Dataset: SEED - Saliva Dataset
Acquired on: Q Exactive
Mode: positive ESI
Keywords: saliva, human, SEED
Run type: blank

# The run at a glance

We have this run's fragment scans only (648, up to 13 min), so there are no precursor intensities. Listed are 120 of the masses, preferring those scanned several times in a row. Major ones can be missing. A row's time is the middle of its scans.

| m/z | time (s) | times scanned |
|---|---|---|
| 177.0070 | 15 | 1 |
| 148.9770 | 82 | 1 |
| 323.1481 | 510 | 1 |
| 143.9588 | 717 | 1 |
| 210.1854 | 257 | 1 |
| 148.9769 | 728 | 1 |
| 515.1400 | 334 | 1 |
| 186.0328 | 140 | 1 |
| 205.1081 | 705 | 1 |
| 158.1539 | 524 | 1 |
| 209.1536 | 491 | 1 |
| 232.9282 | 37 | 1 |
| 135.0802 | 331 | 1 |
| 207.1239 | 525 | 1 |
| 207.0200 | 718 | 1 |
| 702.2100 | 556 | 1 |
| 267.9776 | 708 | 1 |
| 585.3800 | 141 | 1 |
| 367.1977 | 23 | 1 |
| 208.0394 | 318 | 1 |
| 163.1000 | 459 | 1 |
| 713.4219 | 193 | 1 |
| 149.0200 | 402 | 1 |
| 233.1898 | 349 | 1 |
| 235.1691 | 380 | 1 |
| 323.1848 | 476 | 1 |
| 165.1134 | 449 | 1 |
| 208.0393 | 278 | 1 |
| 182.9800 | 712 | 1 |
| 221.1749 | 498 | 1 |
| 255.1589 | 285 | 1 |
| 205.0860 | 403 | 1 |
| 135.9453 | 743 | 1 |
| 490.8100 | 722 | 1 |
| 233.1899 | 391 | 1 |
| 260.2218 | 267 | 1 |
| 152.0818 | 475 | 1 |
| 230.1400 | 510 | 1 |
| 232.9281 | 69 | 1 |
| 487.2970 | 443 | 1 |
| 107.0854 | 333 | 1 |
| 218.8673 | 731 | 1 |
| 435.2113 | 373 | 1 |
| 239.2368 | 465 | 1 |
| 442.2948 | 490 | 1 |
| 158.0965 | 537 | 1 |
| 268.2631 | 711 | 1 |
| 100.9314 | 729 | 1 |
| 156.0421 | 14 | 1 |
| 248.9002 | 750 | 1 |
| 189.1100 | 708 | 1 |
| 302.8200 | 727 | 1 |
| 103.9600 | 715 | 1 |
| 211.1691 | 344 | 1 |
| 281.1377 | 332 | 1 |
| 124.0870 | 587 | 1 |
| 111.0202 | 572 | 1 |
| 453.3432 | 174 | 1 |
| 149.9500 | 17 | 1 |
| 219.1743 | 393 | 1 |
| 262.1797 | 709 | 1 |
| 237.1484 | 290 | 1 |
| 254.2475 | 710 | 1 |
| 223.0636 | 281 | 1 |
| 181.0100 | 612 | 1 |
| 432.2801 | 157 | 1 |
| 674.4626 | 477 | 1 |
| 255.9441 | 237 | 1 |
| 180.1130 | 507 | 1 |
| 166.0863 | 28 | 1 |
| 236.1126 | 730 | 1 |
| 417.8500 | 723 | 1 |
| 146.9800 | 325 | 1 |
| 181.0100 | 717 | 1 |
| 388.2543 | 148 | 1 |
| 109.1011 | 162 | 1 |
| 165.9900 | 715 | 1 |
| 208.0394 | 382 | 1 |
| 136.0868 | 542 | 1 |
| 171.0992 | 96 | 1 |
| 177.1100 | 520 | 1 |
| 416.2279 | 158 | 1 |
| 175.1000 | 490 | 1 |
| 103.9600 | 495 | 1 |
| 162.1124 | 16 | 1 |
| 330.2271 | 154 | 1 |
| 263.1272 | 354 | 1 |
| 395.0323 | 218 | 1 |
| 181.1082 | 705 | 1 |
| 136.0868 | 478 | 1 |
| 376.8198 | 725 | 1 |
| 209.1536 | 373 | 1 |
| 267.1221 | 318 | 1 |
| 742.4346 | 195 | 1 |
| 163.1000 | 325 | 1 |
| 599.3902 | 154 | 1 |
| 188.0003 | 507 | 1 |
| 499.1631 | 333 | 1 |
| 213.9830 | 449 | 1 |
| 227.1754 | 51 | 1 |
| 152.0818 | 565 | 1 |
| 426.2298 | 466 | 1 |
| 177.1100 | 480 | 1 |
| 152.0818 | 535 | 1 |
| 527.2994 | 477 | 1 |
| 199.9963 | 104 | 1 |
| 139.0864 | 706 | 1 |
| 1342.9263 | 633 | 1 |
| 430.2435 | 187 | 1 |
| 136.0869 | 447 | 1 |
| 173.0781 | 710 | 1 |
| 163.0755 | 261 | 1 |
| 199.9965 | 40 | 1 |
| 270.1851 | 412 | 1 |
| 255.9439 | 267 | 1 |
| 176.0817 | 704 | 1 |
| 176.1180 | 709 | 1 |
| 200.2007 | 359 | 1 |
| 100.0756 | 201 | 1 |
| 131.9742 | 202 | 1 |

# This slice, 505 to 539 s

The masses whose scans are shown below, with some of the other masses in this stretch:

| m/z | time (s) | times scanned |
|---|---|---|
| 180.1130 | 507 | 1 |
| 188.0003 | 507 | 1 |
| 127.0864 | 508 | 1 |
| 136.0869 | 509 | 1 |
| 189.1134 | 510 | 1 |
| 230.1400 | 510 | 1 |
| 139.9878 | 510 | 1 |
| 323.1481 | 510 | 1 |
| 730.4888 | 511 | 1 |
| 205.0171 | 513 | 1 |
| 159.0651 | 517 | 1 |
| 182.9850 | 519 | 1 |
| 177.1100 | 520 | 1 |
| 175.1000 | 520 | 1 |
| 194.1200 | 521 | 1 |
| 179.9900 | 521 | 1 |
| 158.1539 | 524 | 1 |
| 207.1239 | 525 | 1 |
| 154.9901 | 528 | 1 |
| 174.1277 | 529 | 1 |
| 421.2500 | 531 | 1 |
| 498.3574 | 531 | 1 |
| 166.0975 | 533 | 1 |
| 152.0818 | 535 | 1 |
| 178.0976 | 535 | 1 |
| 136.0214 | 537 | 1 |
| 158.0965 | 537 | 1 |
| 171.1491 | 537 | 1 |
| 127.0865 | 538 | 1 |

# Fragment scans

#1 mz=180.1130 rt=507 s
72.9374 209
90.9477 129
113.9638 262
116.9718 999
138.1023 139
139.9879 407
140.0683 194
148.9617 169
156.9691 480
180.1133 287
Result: Best ion formula, uncertain: C9H14N3O+. This spectrum alone may not be enough to confirm it. Some main peaks are unassigned, so the spectrum may be mixed.

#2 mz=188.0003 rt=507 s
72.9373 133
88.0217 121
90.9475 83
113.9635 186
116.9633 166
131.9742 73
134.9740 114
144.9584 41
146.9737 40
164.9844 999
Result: Reads as inorganic or metal-containing ion.

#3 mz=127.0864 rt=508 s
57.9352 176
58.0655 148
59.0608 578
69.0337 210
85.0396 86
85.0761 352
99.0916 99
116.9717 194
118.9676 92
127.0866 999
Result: Likely formula C6H10N2O ([M+H]+, ion C6H11N2O+).
Ranked candidates for C6H10N2O [M+H]+: 0.45 2,4-dimethyl-4,5-dihydro-1H-pyrimidin-6-one, CC1=NC(C)CC(=O)N1 | 0.06 2-methyl-1,4,5,6-tetrahydro-1,3-diazepin-7-one, CC1=NCCCC(=O)N1 | 0.49 not listed
Annotated peaks: m/z 127.0866 C6H11N2O+ (precursor) | m/z 99.0916 C5H11N2+ (CO lost) | m/z 85.0761 C4H9N2+ (C2H2O lost) | m/z 85.0396 C3H5N2O+ (C3H6 lost) | m/z 69.0337 C4H5O+ (C2H6N2 lost) | m/z 59.0608 C2H7N2+ (C4H4O lost) | m/z 58.0655 C3H8N+ (C3H3NO lost)

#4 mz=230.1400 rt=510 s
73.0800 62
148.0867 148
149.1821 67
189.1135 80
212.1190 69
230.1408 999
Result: Best ion formula, uncertain: C12H16N5+.
Annotated peaks: m/z 230.1408 C12H16N5+ (precursor) | m/z 189.1135 C10H13N4+ (C2H3N lost) | m/z 148.0867 C8H10N3+ (C4H6N2 lost)

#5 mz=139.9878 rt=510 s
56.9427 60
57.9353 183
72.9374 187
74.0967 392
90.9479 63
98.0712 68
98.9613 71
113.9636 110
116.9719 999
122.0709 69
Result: Reads as inorganic or metal-containing ion.

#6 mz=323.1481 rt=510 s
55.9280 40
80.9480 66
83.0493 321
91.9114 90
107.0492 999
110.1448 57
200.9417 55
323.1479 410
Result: Best ion formula, uncertain: C17H23O6+. May be an in-source fragment.
Annotated peaks: m/z 323.1479 C17H23O6+ (precursor) | m/z 107.0492 C7H7O+ | m/z 83.0493 C5H7O+

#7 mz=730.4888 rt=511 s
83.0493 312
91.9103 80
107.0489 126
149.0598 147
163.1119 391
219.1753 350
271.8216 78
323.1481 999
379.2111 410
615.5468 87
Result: Likely formula C42H64O9 ([M+NH4]+, ion C42H68NO9+).
Ranked candidates for C42H64O9 [M+NH4]+: 0.12 CCC(=O)OCC(CO)(COC(=O)CCc1cc(C(C)(C)C)c(O)c(C(C)(C)C)c1)COC(=O)CCc1cc(C(C)(C)C)c(O)c(C(C)(C)C)c1 (in silico) | 0.08 CC(C)(C)c1cc(CCC(=O)OCC(CO)(COCC2CO2)COC(=O)CCc2cc(C(C)(C)C)c(O)c(C(C)(C)C)c2)cc(C(C)(C)C)c1O (in silico) | 0.80 not listed
Annotated peaks: m/z 379.2111 C21H31O6+ | m/z 323.1481 C17H23O6+ | m/z 219.1753 C15H23O+ | m/z 163.1119 C11H15O+ | m/z 149.0598 C9H9O2+ | m/z 107.0489 C7H7O+ | m/z 83.0493 C5H7O+

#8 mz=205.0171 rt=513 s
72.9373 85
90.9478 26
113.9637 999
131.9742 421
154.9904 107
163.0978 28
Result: Reads as inorganic or metal-containing ion.

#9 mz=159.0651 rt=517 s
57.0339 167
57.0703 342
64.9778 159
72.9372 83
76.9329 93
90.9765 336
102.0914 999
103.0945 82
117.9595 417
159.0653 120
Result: Reads as inorganic or metal-containing ion. A better scan would help confirm this.

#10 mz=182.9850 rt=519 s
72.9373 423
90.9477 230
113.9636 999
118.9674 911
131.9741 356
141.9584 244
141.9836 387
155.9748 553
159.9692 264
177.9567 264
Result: Reads as inorganic or metal-containing ion.

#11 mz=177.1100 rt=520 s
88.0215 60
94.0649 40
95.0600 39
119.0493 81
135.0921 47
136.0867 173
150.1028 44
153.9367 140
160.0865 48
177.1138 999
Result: Small ions: 95.0600 C5H7N2+, 94.0649 C6H8N+. Formula: undetermined. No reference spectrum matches.

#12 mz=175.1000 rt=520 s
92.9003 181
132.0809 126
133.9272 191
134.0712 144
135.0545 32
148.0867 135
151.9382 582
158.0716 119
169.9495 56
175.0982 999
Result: Small ions: 158.0716 C9H8N3+, 132.0809 C9H10N+. Formula: undetermined. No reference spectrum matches.

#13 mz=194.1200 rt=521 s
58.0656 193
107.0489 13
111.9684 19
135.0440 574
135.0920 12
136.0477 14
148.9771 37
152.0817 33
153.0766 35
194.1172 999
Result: Likely formula C11H15NO2 ([M+H]+, ion C11H16NO2+).
Ranked candidates for C11H15NO2 [M+H]+: 0.35 Butyl 4-aminobenzoate, CCCCOC(=O)c1ccc(N)cc1 | 0.04 pentyl pyridine-4-carboxylate, CCCCCOC(=O)c1ccncc1 | 0.61 not listed
Annotated peaks: m/z 194.1172 C11H16NO2+ (precursor) | m/z 135.0440 C8H7O2+ (C3H9N lost) | m/z 58.0656 C3H8N+

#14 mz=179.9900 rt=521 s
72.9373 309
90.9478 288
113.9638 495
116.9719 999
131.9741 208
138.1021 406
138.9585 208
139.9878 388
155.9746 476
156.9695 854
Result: Reads as inorganic or metal-containing ion.

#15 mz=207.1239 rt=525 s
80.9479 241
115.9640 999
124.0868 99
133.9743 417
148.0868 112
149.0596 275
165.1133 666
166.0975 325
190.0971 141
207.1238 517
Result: Ion formula C10H15N4O+; adduct and structure open.

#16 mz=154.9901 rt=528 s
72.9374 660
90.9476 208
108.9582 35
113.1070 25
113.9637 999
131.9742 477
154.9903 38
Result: Reads as inorganic or metal-containing ion.

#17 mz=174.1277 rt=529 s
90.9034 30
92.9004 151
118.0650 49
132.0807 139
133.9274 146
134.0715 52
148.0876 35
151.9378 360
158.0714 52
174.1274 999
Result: Best ion formula, uncertain: C12H16N+.

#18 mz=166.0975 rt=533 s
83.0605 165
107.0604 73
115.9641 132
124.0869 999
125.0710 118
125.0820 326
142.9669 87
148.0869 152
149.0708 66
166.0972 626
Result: Likely formula C8H11N3O ([M+H]+, ion C8H12N3O+).
Ranked candidates for C8H11N3O [M+H]+: 0.09 N-(2,5-dimethylpyrimidin-4-yl)acetamide, CC(=O)Nc1nc(C)ncc1C (in silico) | 0.04 CC(=O)Nc1cnc(C)nc1C (in silico) | 0.04 CC(=O)Nc1nc(C)cnc1C (in silico) | 0.83 not listed
Annotated peaks: m/z 166.0972 C8H12N3O+ (precursor) | m/z 149.0708 C8H9N2O+ (NH3 lost) | m/z 148.0869 C8H10N3+ (H2O lost) | m/z 125.0710 C6H9N2O+ (C2H3N lost) | m/z 124.0869 C6H10N3+ (C2H2O lost) | m/z 107.0604 C6H7N2+ (C2H5NO lost) | m/z 83.0605 C4H7N2+ (C4H5NO lost)

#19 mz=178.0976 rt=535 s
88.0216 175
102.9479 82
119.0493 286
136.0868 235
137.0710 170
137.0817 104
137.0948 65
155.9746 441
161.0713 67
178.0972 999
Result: Ion formula C9H12N3O+; adduct and structure open. A better scan would help confirm this.
Annotated peaks: m/z 178.0972 C9H12N3O+ (precursor) | m/z 161.0713 C9H9N2O+ (NH3 lost) | m/z 137.0948 C7H11N3+• | m/z 137.0710 C7H9N2O+ (C2H3N lost) | m/z 136.0868 C7H10N3+ (C2H2O lost) | m/z 119.0493 C8H7O+ (CH5N3 lost)

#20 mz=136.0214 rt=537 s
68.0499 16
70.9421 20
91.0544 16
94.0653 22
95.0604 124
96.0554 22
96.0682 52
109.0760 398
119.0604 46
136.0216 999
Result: Best ion formula, uncertain: C7H6NS+. This spectrum alone may not be enough to confirm it.

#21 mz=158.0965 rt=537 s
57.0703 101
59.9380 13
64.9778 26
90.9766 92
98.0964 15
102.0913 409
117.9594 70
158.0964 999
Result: Formula: undetermined. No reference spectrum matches.

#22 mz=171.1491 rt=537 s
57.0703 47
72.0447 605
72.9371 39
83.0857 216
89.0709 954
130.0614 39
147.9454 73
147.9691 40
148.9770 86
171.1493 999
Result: Likely formula C9H18N2O ([M+H]+, ion C9H19N2O+).
Ranked candidates for C9H18N2O [M+H]+: 0.22 3-Cyclohexyl-1,1-dimethylurea, CN(C)C(=O)NC1CCCCC1 | 0.78 not listed
Annotated peaks: m/z 171.1493 C9H19N2O+ (precursor) | m/z 89.0709 C3H9N2O+ (C6H10 lost) | m/z 83.0857 C6H11+ (C3H8N2O lost) | m/z 72.0447 C3H6NO+ (C6H13N lost) | m/z 57.0703 C4H9+

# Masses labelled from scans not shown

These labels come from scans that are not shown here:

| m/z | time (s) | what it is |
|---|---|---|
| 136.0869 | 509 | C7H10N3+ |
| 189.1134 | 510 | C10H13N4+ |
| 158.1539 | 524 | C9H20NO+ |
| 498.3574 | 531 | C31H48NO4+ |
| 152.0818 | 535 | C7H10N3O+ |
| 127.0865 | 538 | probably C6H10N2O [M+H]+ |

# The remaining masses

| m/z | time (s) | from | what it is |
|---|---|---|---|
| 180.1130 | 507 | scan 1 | tentatively C9H14N3O+ (the spectrum may be mixed) |
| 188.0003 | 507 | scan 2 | probably an inorganic or metal-containing ion |
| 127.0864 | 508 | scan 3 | probably C6H10N2O [M+H]+ |
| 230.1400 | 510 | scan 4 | tentatively C12H16N5+ |
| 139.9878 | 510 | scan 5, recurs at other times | probably an inorganic or metal-containing ion (perhaps background, or a peak's tail) |
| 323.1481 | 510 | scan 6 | tentatively C17H23O6+ |
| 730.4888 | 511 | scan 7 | probably C42H64O9 [M+NH4]+ |
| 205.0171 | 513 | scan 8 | probably an inorganic or metal-containing ion |
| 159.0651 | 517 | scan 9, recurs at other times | probably an inorganic or metal-containing ion (perhaps background, or a peak's tail) |
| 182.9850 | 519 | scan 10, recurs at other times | probably an inorganic or metal-containing ion (perhaps background, or a peak's tail) |
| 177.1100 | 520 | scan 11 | unknown |
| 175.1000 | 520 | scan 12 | unknown |
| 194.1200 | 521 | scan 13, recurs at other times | probably C11H15NO2 [M+H]+ (perhaps background, or a peak's tail) |
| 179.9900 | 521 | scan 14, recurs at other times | probably an inorganic or metal-containing ion (perhaps background, or a peak's tail) |
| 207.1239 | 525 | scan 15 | probably C10H15N4O+ |
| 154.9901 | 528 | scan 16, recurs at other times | probably an inorganic or metal-containing ion (perhaps background, or a peak's tail) |
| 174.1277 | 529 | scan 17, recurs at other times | tentatively C12H16N+ (perhaps background, or a peak's tail) |
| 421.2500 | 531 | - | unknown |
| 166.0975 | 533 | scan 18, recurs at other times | probably C8H11N3O [M+H]+ (perhaps background, or a peak's tail) |
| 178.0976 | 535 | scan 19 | probably C9H12N3O+ |
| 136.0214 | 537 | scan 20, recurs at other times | tentatively C7H6NS+ (perhaps background, or a peak's tail) |
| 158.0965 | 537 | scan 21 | unknown |
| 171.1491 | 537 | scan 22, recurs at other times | probably C9H18N2O [M+H]+ (perhaps background, or a peak's tail) |